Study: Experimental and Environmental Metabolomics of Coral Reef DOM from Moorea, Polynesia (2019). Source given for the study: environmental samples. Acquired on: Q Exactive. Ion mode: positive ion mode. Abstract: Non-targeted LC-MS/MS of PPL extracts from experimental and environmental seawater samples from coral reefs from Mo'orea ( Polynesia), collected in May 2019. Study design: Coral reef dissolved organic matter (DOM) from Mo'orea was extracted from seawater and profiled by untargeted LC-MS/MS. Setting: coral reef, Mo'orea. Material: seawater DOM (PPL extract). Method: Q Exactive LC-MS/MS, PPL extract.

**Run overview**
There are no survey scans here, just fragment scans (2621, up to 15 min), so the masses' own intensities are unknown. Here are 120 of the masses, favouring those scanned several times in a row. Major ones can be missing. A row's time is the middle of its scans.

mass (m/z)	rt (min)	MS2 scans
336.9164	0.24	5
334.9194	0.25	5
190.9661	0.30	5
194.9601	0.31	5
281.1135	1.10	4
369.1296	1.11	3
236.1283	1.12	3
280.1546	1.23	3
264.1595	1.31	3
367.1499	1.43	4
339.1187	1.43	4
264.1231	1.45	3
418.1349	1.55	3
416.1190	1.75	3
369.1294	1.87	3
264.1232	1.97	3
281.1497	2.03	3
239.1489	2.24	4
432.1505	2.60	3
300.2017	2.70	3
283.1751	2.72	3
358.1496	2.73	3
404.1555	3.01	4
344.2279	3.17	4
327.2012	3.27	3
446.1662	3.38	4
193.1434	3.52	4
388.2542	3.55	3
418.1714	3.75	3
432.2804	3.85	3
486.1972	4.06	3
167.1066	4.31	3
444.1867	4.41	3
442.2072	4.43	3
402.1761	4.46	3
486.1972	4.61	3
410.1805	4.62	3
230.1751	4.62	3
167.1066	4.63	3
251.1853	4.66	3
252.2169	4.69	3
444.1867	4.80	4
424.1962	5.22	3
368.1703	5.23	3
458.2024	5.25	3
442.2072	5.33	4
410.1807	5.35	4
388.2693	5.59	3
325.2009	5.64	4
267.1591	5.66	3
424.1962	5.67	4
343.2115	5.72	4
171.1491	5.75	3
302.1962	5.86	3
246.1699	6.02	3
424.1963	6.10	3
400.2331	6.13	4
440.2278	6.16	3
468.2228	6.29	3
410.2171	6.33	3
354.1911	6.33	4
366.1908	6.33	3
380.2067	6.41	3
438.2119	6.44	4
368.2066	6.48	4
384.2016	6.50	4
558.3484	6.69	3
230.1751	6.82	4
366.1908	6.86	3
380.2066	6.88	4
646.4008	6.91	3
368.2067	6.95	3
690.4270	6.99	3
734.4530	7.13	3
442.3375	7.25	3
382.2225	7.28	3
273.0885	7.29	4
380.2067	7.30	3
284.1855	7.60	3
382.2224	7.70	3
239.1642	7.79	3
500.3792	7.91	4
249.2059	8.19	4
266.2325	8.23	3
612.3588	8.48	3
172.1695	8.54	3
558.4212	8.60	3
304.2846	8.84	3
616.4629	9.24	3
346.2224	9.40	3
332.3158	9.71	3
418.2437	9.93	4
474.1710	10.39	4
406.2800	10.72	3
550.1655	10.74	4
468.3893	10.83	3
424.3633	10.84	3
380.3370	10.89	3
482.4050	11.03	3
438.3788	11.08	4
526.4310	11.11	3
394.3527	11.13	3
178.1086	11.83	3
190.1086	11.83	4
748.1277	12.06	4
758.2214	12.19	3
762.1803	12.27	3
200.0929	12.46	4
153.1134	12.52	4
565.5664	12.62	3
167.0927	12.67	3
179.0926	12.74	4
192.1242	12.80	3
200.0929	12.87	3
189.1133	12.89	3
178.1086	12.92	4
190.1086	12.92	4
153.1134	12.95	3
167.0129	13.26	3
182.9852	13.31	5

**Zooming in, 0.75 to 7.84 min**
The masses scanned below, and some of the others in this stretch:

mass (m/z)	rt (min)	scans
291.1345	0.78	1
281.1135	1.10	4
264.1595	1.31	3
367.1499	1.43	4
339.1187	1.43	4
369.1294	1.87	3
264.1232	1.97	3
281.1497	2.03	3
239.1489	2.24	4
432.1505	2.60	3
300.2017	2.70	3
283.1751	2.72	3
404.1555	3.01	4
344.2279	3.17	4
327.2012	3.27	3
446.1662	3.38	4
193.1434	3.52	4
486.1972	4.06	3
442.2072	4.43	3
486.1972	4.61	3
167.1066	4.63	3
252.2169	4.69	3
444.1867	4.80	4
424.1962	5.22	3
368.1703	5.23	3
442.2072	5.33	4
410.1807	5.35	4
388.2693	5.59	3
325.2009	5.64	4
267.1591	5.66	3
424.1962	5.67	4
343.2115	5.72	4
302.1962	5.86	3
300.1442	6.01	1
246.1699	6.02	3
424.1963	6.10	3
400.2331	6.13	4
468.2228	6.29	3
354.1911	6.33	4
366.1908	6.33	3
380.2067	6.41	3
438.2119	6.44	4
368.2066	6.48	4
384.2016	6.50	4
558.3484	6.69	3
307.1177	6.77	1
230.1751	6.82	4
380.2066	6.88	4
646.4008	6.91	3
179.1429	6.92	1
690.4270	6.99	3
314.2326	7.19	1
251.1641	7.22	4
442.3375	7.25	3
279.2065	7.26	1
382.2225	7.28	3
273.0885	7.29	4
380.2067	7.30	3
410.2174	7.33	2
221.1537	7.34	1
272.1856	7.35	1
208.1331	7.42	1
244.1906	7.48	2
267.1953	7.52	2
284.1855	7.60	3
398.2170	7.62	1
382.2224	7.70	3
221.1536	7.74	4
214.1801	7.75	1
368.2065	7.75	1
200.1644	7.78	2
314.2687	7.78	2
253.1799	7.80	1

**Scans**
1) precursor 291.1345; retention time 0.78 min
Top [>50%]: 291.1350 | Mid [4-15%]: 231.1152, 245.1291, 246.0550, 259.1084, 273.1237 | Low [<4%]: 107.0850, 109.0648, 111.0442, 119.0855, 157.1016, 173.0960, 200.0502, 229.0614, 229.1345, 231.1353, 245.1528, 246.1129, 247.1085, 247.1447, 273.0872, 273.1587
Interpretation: Ion formula C15H19N2O4+; adduct and structure open. This scan alone may not settle the call.
Assigned peaks:
  m/z 291.1350 C15H19N2O4+ (precursor)
  m/z 273.1237 C15H17N2O3+ (loss of H2O)
  m/z 259.1084 C14H15N2O3+ (loss of CH4O)
  m/z 247.1447 C14H19N2O2+ (loss of CO2)
  m/z 247.1085 C13H15N2O3+ (loss of C2H4O)
  m/z 246.1129 C14H16NO3+ (loss of CH3NO)
  m/z 245.1291 C14H17N2O2+ (loss of CH2O2)
  m/z 229.1345 C14H17N2O+ (loss of CH2O3)
  m/z 229.0614 C12H9N2O3+
  m/z 173.0960 C12H13O+
  m/z 157.1016 C12H13+
  m/z 119.0855 C9H11+
  m/z 111.0442 C6H7O2+
  m/z 109.0648 C7H9O+
  m/z 107.0850 C8H11+

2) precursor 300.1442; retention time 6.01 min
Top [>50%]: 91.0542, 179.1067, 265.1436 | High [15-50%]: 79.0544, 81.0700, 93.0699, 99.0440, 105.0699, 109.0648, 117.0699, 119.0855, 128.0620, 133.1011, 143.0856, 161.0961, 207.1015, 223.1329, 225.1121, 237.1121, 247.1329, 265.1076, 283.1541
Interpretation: Ion formula probably C14H22NO6+.
Assigned peaks:
  m/z 265.1076 C14H17O5+ (loss of H2O + NH3)
  m/z 237.1121 C13H17O4+ (loss of CH5NO2)
  m/z 225.1121 C12H17O4+ (loss of C2H5NO2)
  m/z 223.1329 C13H19O3+ (loss of CH3NO3)
  m/z 207.1015 C12H15O3+ (loss of C2H7NO3)
  m/z 179.1067 C11H15O2+
  m/z 161.0961 C11H13O+
  m/z 143.0856 C11H11+
  m/z 133.1011 C10H13+
  m/z 128.0620 C10H8+•
  m/z 119.0855 C9H11+
  m/z 117.0699 C9H9+
  m/z 109.0648 C7H9O+
  m/z 105.0699 C8H9+
  m/z 99.0440 C5H7O2+
  m/z 93.0699 C7H9+
  m/z 91.0542 C7H7+
  m/z 81.0700 C6H9+
  m/z 79.0544 C6H7+

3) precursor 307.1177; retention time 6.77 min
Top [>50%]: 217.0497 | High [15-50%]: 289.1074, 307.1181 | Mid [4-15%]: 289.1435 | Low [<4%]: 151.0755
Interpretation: Likely formula C16H18O6 ([M+H]+, ion C16H19O6+).
Assigned peaks:
  m/z 307.1181 C16H19O6+ (precursor)
  m/z 289.1074 C16H17O5+ (loss of H2O)
  m/z 217.0497 C12H9O4+ (loss of C4H10O2)

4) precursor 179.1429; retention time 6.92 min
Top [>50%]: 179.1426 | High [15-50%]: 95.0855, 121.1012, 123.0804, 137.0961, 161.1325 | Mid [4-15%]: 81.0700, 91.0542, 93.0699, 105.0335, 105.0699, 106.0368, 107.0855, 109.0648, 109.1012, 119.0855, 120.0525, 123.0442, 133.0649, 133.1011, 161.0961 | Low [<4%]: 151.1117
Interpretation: Ion formula C12H19O+; adduct and structure open.
Assigned peaks:
  m/z 179.1426 C12H19O+ (precursor)
  m/z 161.1325 C12H17+ (loss of H2O)
  m/z 151.1117 C10H15O+ (loss of C2H4)
  m/z 137.0961 C9H13O+ (loss of C3H6)
  m/z 133.1011 C10H13+ (loss of C2H6O)
  m/z 123.0804 C8H11O+ (loss of C4H8)
  m/z 121.1012 C9H13+ (loss of C3H6O)
  m/z 119.0855 C9H11+ (loss of C3H8O)
  m/z 109.1012 C8H13+ (loss of C4H6O)
  m/z 109.0648 C7H9O+ (loss of C5H10)
  m/z 107.0855 C8H11+ (loss of C4H8O)
  m/z 105.0699 C8H9+ (loss of C4H10O)
  m/z 95.0855 C7H11+ (loss of C5H8O)
  m/z 93.0699 C7H9+ (loss of C5H10O)
  m/z 91.0542 C7H7+ (loss of C5H12O)
  m/z 81.0700 C6H9+ (loss of C6H10O)

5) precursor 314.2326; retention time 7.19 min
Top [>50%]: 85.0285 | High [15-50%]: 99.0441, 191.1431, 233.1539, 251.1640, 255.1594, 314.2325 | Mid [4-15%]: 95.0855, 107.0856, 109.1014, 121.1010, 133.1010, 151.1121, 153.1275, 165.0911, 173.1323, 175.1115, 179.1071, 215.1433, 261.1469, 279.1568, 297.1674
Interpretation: acylcarnitine; CAR 10:1; C17H31NO4; [M+H]+. The chain is known only by its carbons and double bonds.
Assigned peaks:
  m/z 314.2325 C17H32NO4+ (precursor)
  m/z 255.1594 C14H23O4+ (loss of C3H9N)
  m/z 251.1640 C15H23O3+
  m/z 233.1539 C15H21O2+
  m/z 215.1433 C15H19O+
  m/z 165.0911 C10H13O2+
  m/z 153.1275 C10H17O+
  m/z 151.1121 C10H15O+
  m/z 133.1010 C10H13+
  m/z 121.1010 C9H13+
  m/z 109.1014 C8H13+
  m/z 107.0856 C8H11+
  m/z 99.0441 C5H7O2+
  m/z 95.0855 C7H11+
  m/z 85.0285 C4H5O2+

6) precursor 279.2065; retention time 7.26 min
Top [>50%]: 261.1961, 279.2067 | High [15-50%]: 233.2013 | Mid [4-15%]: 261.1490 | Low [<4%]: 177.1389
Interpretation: Likely formula C16H26N2O2 ([M+H]+, ion C16H27N2O2+).
Assigned peaks:
  m/z 279.2067 C16H27N2O2+ (precursor)
  m/z 261.1961 C16H25N2O+ (loss of H2O)
  m/z 233.2013 C15H25N2+ (loss of CH2O2)

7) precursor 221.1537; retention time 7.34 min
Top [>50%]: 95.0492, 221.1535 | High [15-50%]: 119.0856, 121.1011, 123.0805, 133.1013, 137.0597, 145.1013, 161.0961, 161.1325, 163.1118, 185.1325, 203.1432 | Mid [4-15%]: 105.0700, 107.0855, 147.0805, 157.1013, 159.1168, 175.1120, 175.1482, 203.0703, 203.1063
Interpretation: Ion formula C14H21O2+; adduct and structure open.
Assigned peaks:
  m/z 221.1535 C14H21O2+ (precursor)
  m/z 203.1432 C14H19O+ (loss of H2O)
  m/z 185.1325 C14H17+ (loss of 2 H2O)
  m/z 175.1482 C13H19+ (loss of CH2O2)
  m/z 175.1120 C12H15O+ (loss of C2H6O)
  m/z 163.1118 C11H15O+ (loss of C3H6O)
  m/z 161.1325 C12H17+ (loss of C2H4O2)
  m/z 161.0961 C11H13O+ (loss of C3H8O)
  m/z 159.1168 C12H15+ (loss of C2H6O2)
  m/z 157.1013 C12H13+
  m/z 147.0805 C10H11O+ (loss of C4H10O)
  m/z 145.1013 C11H13+ (loss of C3H8O2)
  m/z 137.0597 C8H9O2+ (loss of C6H12)
  m/z 133.1013 C10H13+ (loss of C4H8O2)
  m/z 123.0805 C8H11O+ (loss of C6H10O)
  m/z 121.1011 C9H13+
  m/z 119.0856 C9H11+
  m/z 107.0855 C8H11+
  m/z 105.0700 C8H9+
  m/z 95.0492 C6H7O+

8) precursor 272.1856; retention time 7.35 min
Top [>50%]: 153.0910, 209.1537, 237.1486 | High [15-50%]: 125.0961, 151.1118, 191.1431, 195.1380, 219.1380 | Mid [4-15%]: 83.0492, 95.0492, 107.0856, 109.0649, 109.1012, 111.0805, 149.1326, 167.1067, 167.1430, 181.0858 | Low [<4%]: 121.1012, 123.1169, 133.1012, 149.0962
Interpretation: Ion formula C14H26NO4+; adduct and structure open.
Assigned peaks:
  m/z 237.1486 C14H21O3+ (loss of H2O + NH3)
  m/z 219.1380 C14H19O2+ (loss of 2 H2O + NH3)
  m/z 209.1537 C13H21O2+ (loss of CH5NO2)
  m/z 195.1380 C12H19O2+ (loss of C2H7NO2)
  m/z 191.1431 C13H19O+
  m/z 167.1430 C11H19O+
  m/z 167.1067 C10H15O2+
  m/z 153.0910 C9H13O2+
  m/z 151.1118 C10H15O+
  m/z 149.1326 C11H17+
  m/z 125.0961 C8H13O+
  m/z 111.0805 C7H11O+
  m/z 109.1012 C8H13+
  m/z 109.0649 C7H9O+
  m/z 107.0856 C8H11+
  m/z 95.0492 C6H7O+
  m/z 83.0492 C5H7O+

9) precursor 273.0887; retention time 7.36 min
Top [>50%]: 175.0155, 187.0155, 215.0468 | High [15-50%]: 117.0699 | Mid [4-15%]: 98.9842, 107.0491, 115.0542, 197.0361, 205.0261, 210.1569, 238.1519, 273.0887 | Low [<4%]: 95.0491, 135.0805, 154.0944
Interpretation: Ion formula C14H18KO3+; adduct and structure open. This ion alone may not settle the call.
Assigned peaks:
  m/z 273.0887 C14H18KO3+ (precursor)
  m/z 215.0468 C11H12KO2+ (loss of C3H6O)
  m/z 205.0261 C9H10KO3+ (loss of C5H8)
  m/z 197.0361 C11H10KO+ (loss of C3H8O2)
  m/z 187.0155 C9H8KO2+ (loss of C5H10O)
  m/z 175.0155 C8H8KO2+ (loss of C6H10O)
  m/z 117.0699 C9H9+
  m/z 115.0542 C9H7+
  m/z 107.0491 C7H7O+
  m/z 98.9842 C2H4KO2+

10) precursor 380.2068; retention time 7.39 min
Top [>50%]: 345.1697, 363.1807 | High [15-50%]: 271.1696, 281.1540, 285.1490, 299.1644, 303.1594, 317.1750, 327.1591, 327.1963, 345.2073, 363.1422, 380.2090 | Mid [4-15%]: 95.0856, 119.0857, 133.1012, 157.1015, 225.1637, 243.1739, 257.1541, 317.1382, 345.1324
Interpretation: Likely formula C20H26O6 ([M+NH4]+, ion C20H30NO6+).
Assigned peaks:
  m/z 380.2090 C20H30NO6+ (precursor)
  m/z 363.1807 C20H27O6+ (loss of NH3)
  m/z 345.1697 C20H25O5+ (loss of H2O + NH3)
  m/z 327.1591 C20H23O4+ (loss of 2 H2O + NH3)
  m/z 317.1750 C19H25O4+ (loss of CH5NO2)
  m/z 317.1382 C18H21O5+
  m/z 303.1594 C18H23O4+ (loss of C2H7NO2)
  m/z 299.1644 C19H23O3+
  m/z 285.1490 C18H21O3+
  m/z 281.1540 C19H21O2+
  m/z 271.1696 C18H23O2+
  m/z 257.1541 C17H21O2+
  m/z 243.1739 C17H23O+
  m/z 225.1637 C17H21+
  m/z 157.1015 C12H13+
  m/z 133.1012 C10H13+
  m/z 119.0857 C9H11+
  m/z 95.0856 C7H11+

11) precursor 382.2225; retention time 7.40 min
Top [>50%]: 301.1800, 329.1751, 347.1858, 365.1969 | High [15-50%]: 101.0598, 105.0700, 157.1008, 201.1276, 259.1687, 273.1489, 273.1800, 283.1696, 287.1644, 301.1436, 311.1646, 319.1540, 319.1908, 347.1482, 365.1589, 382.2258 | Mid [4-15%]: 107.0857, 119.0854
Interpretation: Likely formula C20H28O6 ([M+NH4]+, ion C20H32NO6+).
Assigned peaks:
  m/z 382.2258 C20H32NO6+ (precursor)
  m/z 365.1969 C20H29O6+ (loss of NH3)
  m/z 347.1858 C20H27O5+ (loss of H2O + NH3)
  m/z 329.1751 C20H25O4+ (loss of 2 H2O + NH3)
  m/z 319.1908 C19H27O4+ (loss of CH5NO2)
  m/z 319.1540 C18H23O5+
  m/z 311.1646 C20H23O3+
  m/z 301.1800 C19H25O3+
  m/z 301.1436 C18H21O4+
  m/z 287.1644 C18H23O3+
  m/z 283.1696 C19H23O2+
  m/z 273.1489 C17H21O3+
  m/z 259.1687 C17H23O2+
  m/z 201.1276 C14H17O+
  m/z 157.1008 C12H13+
  m/z 119.0854 C9H11+
  m/z 107.0857 C8H11+
  m/z 105.0700 C8H9+
  m/z 101.0598 C5H9O2+

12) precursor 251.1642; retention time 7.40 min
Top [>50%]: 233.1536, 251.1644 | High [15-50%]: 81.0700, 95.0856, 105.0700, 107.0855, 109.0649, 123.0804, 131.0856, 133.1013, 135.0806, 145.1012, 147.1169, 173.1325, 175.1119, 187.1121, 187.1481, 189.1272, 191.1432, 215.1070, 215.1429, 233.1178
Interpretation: Likely formula C15H22O3 ([M+H]+, ion C15H23O3+).
Assigned peaks:
  m/z 251.1644 C15H23O3+ (precursor)
  m/z 233.1536 C15H21O2+ (loss of H2O)
  m/z 215.1429 C15H19O+ (loss of 2 H2O)
  m/z 191.1432 C13H19O+ (loss of C2H4O2)
  m/z 189.1272 C13H17O+ (loss of C2H6O2)
  m/z 187.1481 C14H19+ (loss of CH2O2 + H2O)
  m/z 187.1121 C13H15O+
  m/z 175.1119 C12H15O+ (loss of C3H8O2)
  m/z 173.1325 C13H17+ (loss of C2H6O3)
  m/z 147.1169 C11H15+
  m/z 145.1012 C11H13+
  m/z 135.0806 C9H11O+
  m/z 133.1013 C10H13+
  m/z 131.0856 C10H11+
  m/z 123.0804 C8H11O+
  m/z 109.0649 C7H9O+
  m/z 107.0855 C8H11+
  m/z 105.0700 C8H9+
  m/z 95.0856 C7H11+
  m/z 81.0700 C6H9+

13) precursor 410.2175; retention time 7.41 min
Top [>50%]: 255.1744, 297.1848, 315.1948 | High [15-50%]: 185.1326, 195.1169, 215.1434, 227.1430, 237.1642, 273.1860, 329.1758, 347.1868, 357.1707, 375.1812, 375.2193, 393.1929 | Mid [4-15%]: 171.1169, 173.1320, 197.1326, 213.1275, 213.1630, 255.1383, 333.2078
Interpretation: Likely formula C21H28O7 ([M+NH4]+, ion C21H32NO7+).
Assigned peaks:
  m/z 375.1812 C21H27O6+ (loss of H2O + NH3)
  m/z 357.1707 C21H25O5+ (loss of 2 H2O + NH3)
  m/z 329.1758 C20H25O4+
  m/z 315.1948 C20H27O3+ (loss of CH5NO4)
  m/z 297.1848 C20H25O2+
  m/z 273.1860 C18H25O2+
  m/z 255.1744 C18H23O+
  m/z 237.1642 C18H21+
  m/z 227.1430 C16H19O+
  m/z 215.1434 C15H19O+
  m/z 213.1630 C16H21+
  m/z 213.1275 C15H17O+
  m/z 197.1326 C15H17+
  m/z 195.1169 C15H15+
  m/z 185.1326 C14H17+
  m/z 173.1320 C13H17+
  m/z 171.1169 C13H15+

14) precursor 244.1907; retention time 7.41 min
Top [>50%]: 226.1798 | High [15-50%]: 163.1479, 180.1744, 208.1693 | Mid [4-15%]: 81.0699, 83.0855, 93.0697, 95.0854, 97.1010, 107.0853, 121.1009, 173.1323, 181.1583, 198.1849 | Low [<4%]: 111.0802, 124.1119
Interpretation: Likely formula C13H25NO3 ([M+H]+, ion C13H26NO3+). Class: Fatty Acyls.
Possible structures for C13H25NO3 [M+H]+ (probability):
  13-amino-13-oxotridecanoic acid, NC(=O)CCCCCCCCCCCC(=O)O (in silico) (21%)
  not listed (79%)
Assigned peaks:
  m/z 226.1798 C13H24NO2+ (loss of H2O)
  m/z 208.1693 C13H22NO+ (loss of 2 H2O)
  m/z 198.1849 C12H24NO+ (loss of CH2O2)
  m/z 181.1583 C12H21O+ (loss of CH5NO2)
  m/z 180.1744 C12H22N+ (loss of CH2O2 + H2O)
  m/z 173.1323 C13H17+
  m/z 163.1479 C12H19+
  m/z 121.1009 C9H13+
  m/z 107.0853 C8H11+
  m/z 97.1010 C7H13+
  m/z 95.0854 C7H11+
  m/z 93.0697 C7H9+
  m/z 83.0855 C6H11+
  m/z 81.0699 C6H9+

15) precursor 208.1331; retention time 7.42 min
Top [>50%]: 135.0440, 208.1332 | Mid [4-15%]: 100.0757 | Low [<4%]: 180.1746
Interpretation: Ion formula C12H18NO2+; adduct and structure open. Class: Benzene and substituted derivatives.
Assigned peaks:
  m/z 208.1332 C12H18NO2+ (precursor)
  m/z 135.0440 C8H7O2+ (loss of C4H11N)
  m/z 100.0757 C5H10NO+

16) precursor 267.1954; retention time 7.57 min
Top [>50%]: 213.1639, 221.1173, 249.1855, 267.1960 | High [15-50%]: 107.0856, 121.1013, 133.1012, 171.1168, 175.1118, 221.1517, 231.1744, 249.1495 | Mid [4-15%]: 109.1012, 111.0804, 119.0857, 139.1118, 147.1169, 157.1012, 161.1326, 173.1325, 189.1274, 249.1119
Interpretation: Likely formula C16H26O3 ([M+H]+, ion C16H27O3+).
Assigned peaks:
  m/z 267.1960 C16H27O3+ (precursor)
  m/z 249.1855 C16H25O2+ (loss of H2O)
  m/z 231.1744 C16H23O+ (loss of 2 H2O)
  m/z 213.1639 C16H21+ (loss of 3 H2O)
  m/z 189.1274 C13H17O+
  m/z 173.1325 C13H17+
  m/z 171.1168 C13H15+
  m/z 161.1326 C12H17+
  m/z 147.1169 C11H15+
  m/z 139.1118 C9H15O+
  m/z 133.1012 C10H13+
  m/z 121.1013 C9H13+
  m/z 119.0857 C9H11+
  m/z 111.0804 C7H11O+
  m/z 109.1012 C8H13+
  m/z 107.0856 C8H11+

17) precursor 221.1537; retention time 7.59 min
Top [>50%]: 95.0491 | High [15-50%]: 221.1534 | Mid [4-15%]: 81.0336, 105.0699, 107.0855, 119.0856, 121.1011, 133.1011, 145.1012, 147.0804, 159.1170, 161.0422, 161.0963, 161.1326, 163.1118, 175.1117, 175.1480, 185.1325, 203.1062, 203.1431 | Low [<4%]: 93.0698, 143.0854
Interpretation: Ion formula C14H21O2+; adduct and structure open.
Assigned peaks:
  m/z 221.1534 C14H21O2+ (precursor)
  m/z 203.1431 C14H19O+ (loss of H2O)
  m/z 185.1325 C14H17+ (loss of 2 H2O)
  m/z 175.1480 C13H19+ (loss of CH2O2)
  m/z 175.1117 C12H15O+ (loss of C2H6O)
  m/z 163.1118 C11H15O+ (loss of C3H6O)
  m/z 161.1326 C12H17+ (loss of C2H4O2)
  m/z 161.0963 C11H13O+ (loss of C3H8O)
  m/z 159.1170 C12H15+ (loss of C2H6O2)
  m/z 147.0804 C10H11O+ (loss of C4H10O)
  m/z 145.1012 C11H13+ (loss of C3H8O2)
  m/z 133.1011 C10H13+ (loss of C4H8O2)
  m/z 121.1011 C9H13+
  m/z 119.0856 C9H11+
  m/z 107.0855 C8H11+
  m/z 105.0699 C8H9+
  m/z 95.0491 C6H7O+
  m/z 81.0336 C5H5O+

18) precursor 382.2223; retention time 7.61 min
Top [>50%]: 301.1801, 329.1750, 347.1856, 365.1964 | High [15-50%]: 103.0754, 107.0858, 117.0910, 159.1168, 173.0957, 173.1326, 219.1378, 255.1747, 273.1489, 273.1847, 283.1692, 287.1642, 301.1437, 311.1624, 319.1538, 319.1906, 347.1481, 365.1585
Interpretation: Likely formula C20H28O6 ([M+NH4]+, ion C20H32NO6+).
Assigned peaks:
  m/z 365.1964 C20H29O6+ (loss of NH3)
  m/z 347.1856 C20H27O5+ (loss of H2O + NH3)
  m/z 329.1750 C20H25O4+ (loss of 2 H2O + NH3)
  m/z 319.1906 C19H27O4+ (loss of CH5NO2)
  m/z 319.1538 C18H23O5+
  m/z 301.1801 C19H25O3+
  m/z 301.1437 C18H21O4+
  m/z 287.1642 C18H23O3+
  m/z 283.1692 C19H23O2+
  m/z 273.1847 C18H25O2+
  m/z 273.1489 C17H21O3+
  m/z 255.1747 C18H23O+
  m/z 219.1378 C14H19O2+
  m/z 173.1326 C13H17+
  m/z 173.0957 C12H13O+
  m/z 159.1168 C12H15+
  m/z 117.0910 C6H13O2+
  m/z 107.0858 C8H11+
  m/z 103.0754 C5H11O2+

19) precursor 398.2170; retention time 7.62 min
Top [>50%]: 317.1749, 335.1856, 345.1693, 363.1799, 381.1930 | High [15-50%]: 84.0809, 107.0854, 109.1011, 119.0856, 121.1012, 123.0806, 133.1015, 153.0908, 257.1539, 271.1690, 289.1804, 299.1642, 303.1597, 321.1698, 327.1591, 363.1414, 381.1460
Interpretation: Ion formula C20H32NO7+; adduct and structure open.
Assigned peaks:
  m/z 363.1799 C20H27O6+ (loss of H2O + NH3)
  m/z 345.1693 C20H25O5+ (loss of 2 H2O + NH3)
  m/z 335.1856 C19H27O5+ (loss of CH5NO2)
  m/z 327.1591 C20H23O4+
  m/z 321.1698 C18H25O5+ (loss of C2H7NO2)
  m/z 317.1749 C19H25O4+
  m/z 303.1597 C18H23O4+
  m/z 299.1642 C19H23O3+
  m/z 289.1804 C18H25O3+
  m/z 271.1690 C18H23O2+
  m/z 257.1539 C17H21O2+
  m/z 153.0908 C9H13O2+
  m/z 133.1015 C10H13+
  m/z 123.0806 C8H11O+
  m/z 121.1012 C9H13+
  m/z 119.0856 C9H11+
  m/z 109.1011 C8H13+
  m/z 107.0854 C8H11+

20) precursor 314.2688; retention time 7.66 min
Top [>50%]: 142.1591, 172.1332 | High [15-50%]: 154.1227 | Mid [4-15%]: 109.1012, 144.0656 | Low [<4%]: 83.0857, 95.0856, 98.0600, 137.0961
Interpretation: Ion formula C18H36NO3+; adduct and structure open.
Assigned peaks:
  m/z 172.1332 C9H18NO2+
  m/z 154.1227 C9H16NO+
  m/z 144.0656 C6H10NO3+
  m/z 142.1591 C9H20N+
  m/z 109.1012 C8H13+

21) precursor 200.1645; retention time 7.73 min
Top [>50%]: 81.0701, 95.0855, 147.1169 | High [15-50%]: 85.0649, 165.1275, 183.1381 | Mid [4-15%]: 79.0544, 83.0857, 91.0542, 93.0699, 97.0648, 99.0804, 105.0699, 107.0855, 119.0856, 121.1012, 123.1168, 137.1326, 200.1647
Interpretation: Ion formula C11H22NO2+; adduct and structure open.
Assigned peaks:
  m/z 200.1647 C11H22NO2+ (precursor)
  m/z 183.1381 C11H19O2+ (loss of NH3)
  m/z 165.1275 C11H17O+ (loss of H2O + NH3)
  m/z 147.1169 C11H15+ (loss of 2 H2O + NH3)
  m/z 137.1326 C10H17+ (loss of CH5NO2)
  m/z 123.1168 C9H15+ (loss of C2H7NO2)
  m/z 121.1012 C9H13+
  m/z 119.0856 C9H11+
  m/z 107.0855 C8H11+
  m/z 105.0699 C8H9+
  m/z 99.0804 C6H11O+
  m/z 97.0648 C6H9O+
  m/z 95.0855 C7H11+
  m/z 93.0699 C7H9+
  m/z 91.0542 C7H7+
  m/z 85.0649 C5H9O+
  m/z 83.0857 C6H11+
  m/z 81.0701 C6H9+
  m/z 79.0544 C6H7+

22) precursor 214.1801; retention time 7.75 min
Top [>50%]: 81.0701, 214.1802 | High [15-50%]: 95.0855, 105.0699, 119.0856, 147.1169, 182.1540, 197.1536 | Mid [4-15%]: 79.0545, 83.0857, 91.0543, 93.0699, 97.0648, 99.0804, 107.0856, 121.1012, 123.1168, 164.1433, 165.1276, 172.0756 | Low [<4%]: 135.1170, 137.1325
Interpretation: Ion formula C12H24NO2+; adduct and structure open.
Assigned peaks:
  m/z 214.1802 C12H24NO2+ (precursor)
  m/z 197.1536 C12H21O2+ (loss of NH3)
  m/z 182.1540 C11H20NO+ (loss of CH4O)
  m/z 165.1276 C11H17O+
  m/z 164.1433 C11H18N+
  m/z 147.1169 C11H15+
  m/z 137.1325 C10H17+ (loss of C2H7NO2)
  m/z 135.1170 C10H15+
  m/z 123.1168 C9H15+ (loss of C3H9NO2)
  m/z 121.1012 C9H13+
  m/z 119.0856 C9H11+
  m/z 107.0856 C8H11+
  m/z 105.0699 C8H9+
  m/z 99.0804 C6H11O+
  m/z 97.0648 C6H9O+
  m/z 95.0855 C7H11+
  m/z 93.0699 C7H9+
  m/z 91.0543 C7H7+
  m/z 83.0857 C6H11+
  m/z 81.0701 C6H9+
  m/z 79.0545 C6H7+

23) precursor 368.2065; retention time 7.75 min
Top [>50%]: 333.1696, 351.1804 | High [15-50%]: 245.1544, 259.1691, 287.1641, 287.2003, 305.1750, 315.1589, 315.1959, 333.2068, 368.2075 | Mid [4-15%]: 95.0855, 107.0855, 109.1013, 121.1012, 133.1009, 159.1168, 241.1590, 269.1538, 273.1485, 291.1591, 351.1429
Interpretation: Likely formula C19H26O6 ([M+NH4]+, ion C19H30NO6+).
Assigned peaks:
  m/z 368.2075 C19H30NO6+ (precursor)
  m/z 351.1804 C19H27O6+ (loss of NH3)
  m/z 333.1696 C19H25O5+ (loss of H2O + NH3)
  m/z 315.1589 C19H23O4+ (loss of 2 H2O + NH3)
  m/z 305.1750 C18H25O4+ (loss of CH5NO2)
  m/z 291.1591 C17H23O4+ (loss of C2H7NO2)
  m/z 287.1641 C18H23O3+
  m/z 273.1485 C17H21O3+
  m/z 269.1538 C18H21O2+
  m/z 259.1691 C17H23O2+
  m/z 245.1544 C16H21O2+
  m/z 241.1590 C17H21O+
  m/z 159.1168 C12H15+
  m/z 133.1009 C10H13+
  m/z 121.1012 C9H13+
  m/z 109.1013 C8H13+
  m/z 107.0855 C8H11+
  m/z 95.0855 C7H11+

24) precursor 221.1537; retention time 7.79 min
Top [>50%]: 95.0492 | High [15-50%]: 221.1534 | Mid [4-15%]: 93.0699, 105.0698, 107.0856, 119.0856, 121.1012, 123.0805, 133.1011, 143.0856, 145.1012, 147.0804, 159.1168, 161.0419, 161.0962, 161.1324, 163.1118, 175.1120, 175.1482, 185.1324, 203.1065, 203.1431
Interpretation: Ion formula C14H21O2+; adduct and structure open.
Assigned peaks:
  m/z 221.1534 C14H21O2+ (precursor)
  m/z 203.1431 C14H19O+ (loss of H2O)
  m/z 185.1324 C14H17+ (loss of 2 H2O)
  m/z 175.1482 C13H19+ (loss of CH2O2)
  m/z 175.1120 C12H15O+ (loss of C2H6O)
  m/z 163.1118 C11H15O+ (loss of C3H6O)
  m/z 161.1324 C12H17+ (loss of C2H4O2)
  m/z 161.0962 C11H13O+ (loss of C3H8O)
  m/z 159.1168 C12H15+ (loss of C2H6O2)
  m/z 147.0804 C10H11O+ (loss of C4H10O)
  m/z 145.1012 C11H13+ (loss of C3H8O2)
  m/z 143.0856 C11H11+
  m/z 133.1011 C10H13+ (loss of C4H8O2)
  m/z 123.0805 C8H11O+ (loss of C6H10O)
  m/z 121.1012 C9H13+
  m/z 119.0856 C9H11+
  m/z 107.0856 C8H11+
  m/z 105.0698 C8H9+
  m/z 95.0492 C6H7O+
  m/z 93.0699 C7H9+

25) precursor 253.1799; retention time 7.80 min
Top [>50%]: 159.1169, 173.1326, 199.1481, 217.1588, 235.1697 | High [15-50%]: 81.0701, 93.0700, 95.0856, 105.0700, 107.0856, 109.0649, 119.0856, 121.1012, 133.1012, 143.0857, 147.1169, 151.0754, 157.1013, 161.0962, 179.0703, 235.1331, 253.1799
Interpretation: Likely formula C15H24O3 ([M+H]+, ion C15H25O3+).
Assigned peaks:
  m/z 253.1799 C15H25O3+ (precursor)
  m/z 235.1697 C15H23O2+ (loss of H2O)
  m/z 217.1588 C15H21O+ (loss of 2 H2O)
  m/z 199.1481 C15H19+ (loss of 3 H2O)
  m/z 173.1326 C13H17+
  m/z 159.1169 C12H15+
  m/z 157.1013 C12H13+
  m/z 151.0754 C9H11O2+
  m/z 147.1169 C11H15+
  m/z 133.1012 C10H13+
  m/z 121.1012 C9H13+
  m/z 119.0856 C9H11+
  m/z 109.0649 C7H9O+
  m/z 107.0856 C8H11+
  m/z 105.0700 C8H9+
  m/z 95.0856 C7H11+
  m/z 93.0700 C7H9+
  m/z 81.0701 C6H9+

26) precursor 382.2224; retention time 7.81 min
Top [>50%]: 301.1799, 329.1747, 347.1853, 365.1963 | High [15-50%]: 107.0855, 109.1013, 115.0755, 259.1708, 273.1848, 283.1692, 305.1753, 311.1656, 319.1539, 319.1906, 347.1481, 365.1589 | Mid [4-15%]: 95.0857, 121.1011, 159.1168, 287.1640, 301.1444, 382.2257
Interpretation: Likely formula C20H28O6 ([M+NH4]+, ion C20H32NO6+).
Assigned peaks:
  m/z 382.2257 C20H32NO6+ (precursor)
  m/z 365.1963 C20H29O6+ (loss of NH3)
  m/z 347.1853 C20H27O5+ (loss of H2O + NH3)
  m/z 329.1747 C20H25O4+ (loss of 2 H2O + NH3)
  m/z 319.1906 C19H27O4+ (loss of CH5NO2)
  m/z 319.1539 C18H23O5+
  m/z 305.1753 C18H25O4+ (loss of C2H7NO2)
  m/z 301.1799 C19H25O3+
  m/z 301.1444 C18H21O4+
  m/z 287.1640 C18H23O3+
  m/z 283.1692 C19H23O2+
  m/z 273.1848 C18H25O2+
  m/z 159.1168 C12H15+
  m/z 121.1011 C9H13+
  m/z 115.0755 C6H11O2+
  m/z 109.1013 C8H13+
  m/z 107.0855 C8H11+
  m/z 95.0857 C7H11+

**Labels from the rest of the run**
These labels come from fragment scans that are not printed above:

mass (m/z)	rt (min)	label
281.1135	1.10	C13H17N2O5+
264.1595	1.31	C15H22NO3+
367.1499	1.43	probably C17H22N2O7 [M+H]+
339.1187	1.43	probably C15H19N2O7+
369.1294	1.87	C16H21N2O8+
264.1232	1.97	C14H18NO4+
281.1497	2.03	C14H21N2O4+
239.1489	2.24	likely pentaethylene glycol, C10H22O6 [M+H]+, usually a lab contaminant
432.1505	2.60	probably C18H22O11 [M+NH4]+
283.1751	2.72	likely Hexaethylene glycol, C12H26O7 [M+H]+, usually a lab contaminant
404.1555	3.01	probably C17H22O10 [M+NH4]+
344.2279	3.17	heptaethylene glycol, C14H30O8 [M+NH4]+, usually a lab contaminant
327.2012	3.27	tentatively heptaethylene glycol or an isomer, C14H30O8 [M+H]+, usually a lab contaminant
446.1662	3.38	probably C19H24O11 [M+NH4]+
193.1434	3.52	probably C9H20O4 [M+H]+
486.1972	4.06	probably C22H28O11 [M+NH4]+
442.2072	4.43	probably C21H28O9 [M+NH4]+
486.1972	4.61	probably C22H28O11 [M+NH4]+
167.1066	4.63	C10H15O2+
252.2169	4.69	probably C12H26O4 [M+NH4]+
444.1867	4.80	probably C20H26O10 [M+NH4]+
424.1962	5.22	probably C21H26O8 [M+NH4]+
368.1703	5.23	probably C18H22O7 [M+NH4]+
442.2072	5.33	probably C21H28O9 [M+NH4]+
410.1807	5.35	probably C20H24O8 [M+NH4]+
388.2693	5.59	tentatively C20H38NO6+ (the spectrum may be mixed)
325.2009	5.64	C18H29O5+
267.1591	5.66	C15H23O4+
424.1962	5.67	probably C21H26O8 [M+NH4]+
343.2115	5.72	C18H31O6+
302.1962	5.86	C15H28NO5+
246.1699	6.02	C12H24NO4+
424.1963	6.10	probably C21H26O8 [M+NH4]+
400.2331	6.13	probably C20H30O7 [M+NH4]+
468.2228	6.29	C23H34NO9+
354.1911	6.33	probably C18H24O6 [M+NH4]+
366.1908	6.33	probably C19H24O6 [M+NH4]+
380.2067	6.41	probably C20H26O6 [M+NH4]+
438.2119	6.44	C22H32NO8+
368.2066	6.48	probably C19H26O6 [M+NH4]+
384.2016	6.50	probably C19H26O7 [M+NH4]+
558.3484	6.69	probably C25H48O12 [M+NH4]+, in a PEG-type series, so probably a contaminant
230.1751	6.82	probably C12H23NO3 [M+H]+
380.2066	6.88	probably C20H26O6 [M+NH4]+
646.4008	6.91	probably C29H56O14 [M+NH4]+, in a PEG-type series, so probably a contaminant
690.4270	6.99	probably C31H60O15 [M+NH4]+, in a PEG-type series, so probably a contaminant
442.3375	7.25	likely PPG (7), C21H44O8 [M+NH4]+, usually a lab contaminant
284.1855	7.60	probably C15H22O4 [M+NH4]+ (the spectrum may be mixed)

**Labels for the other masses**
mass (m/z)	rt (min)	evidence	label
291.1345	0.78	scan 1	probably C15H19N2O4+
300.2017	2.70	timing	probably [M+NH4]+ of the molecule that gives 283.1751 (likely Hexaethylene glycol), usually a lab contaminant
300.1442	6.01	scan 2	tentatively C14H22NO6+
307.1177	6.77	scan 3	probably C16H18O6 [M+H]+
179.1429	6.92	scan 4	C12H19O+
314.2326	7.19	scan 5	CAR 10:1, C17H31NO4 [M+H]+
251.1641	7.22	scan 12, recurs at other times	probably C15H22O3 [M+H]+ (perhaps background, or a peak's tail)
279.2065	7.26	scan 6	probably C16H26N2O2 [M+H]+
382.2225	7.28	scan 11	probably C20H28O6 [M+NH4]+
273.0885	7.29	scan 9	probably C14H18KO3+
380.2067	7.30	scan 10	probably C20H26O6 [M+NH4]+
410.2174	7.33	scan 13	probably C21H28O7 [M+NH4]+
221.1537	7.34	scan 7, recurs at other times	C14H21O2+ (perhaps background, or a peak's tail)
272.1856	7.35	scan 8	C14H26NO4+
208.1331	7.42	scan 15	C12H18NO2+
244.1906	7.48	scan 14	probably C13H25NO3 [M+H]+
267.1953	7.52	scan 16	probably C16H26O3 [M+H]+
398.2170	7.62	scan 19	C20H32NO7+
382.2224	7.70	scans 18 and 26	probably C20H28O6 [M+NH4]+
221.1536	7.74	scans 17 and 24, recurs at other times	C14H21O2+ (perhaps background, or a peak's tail)
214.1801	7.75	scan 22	C12H24NO2+
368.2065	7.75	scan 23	probably C19H26O6 [M+NH4]+
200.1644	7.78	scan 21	C11H22NO2+
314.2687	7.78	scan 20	C18H36NO3+
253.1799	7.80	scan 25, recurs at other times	probably C15H24O3 [M+H]+ (perhaps background, or a peak's tail)

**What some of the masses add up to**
- At 2.72 min, 2 masses probably come from one molecule, likely Hexaethylene glycol (C12H26O7), usually a lab contaminant: 283.1751 [M+H]+ and 300.2017 [M+NH4]+.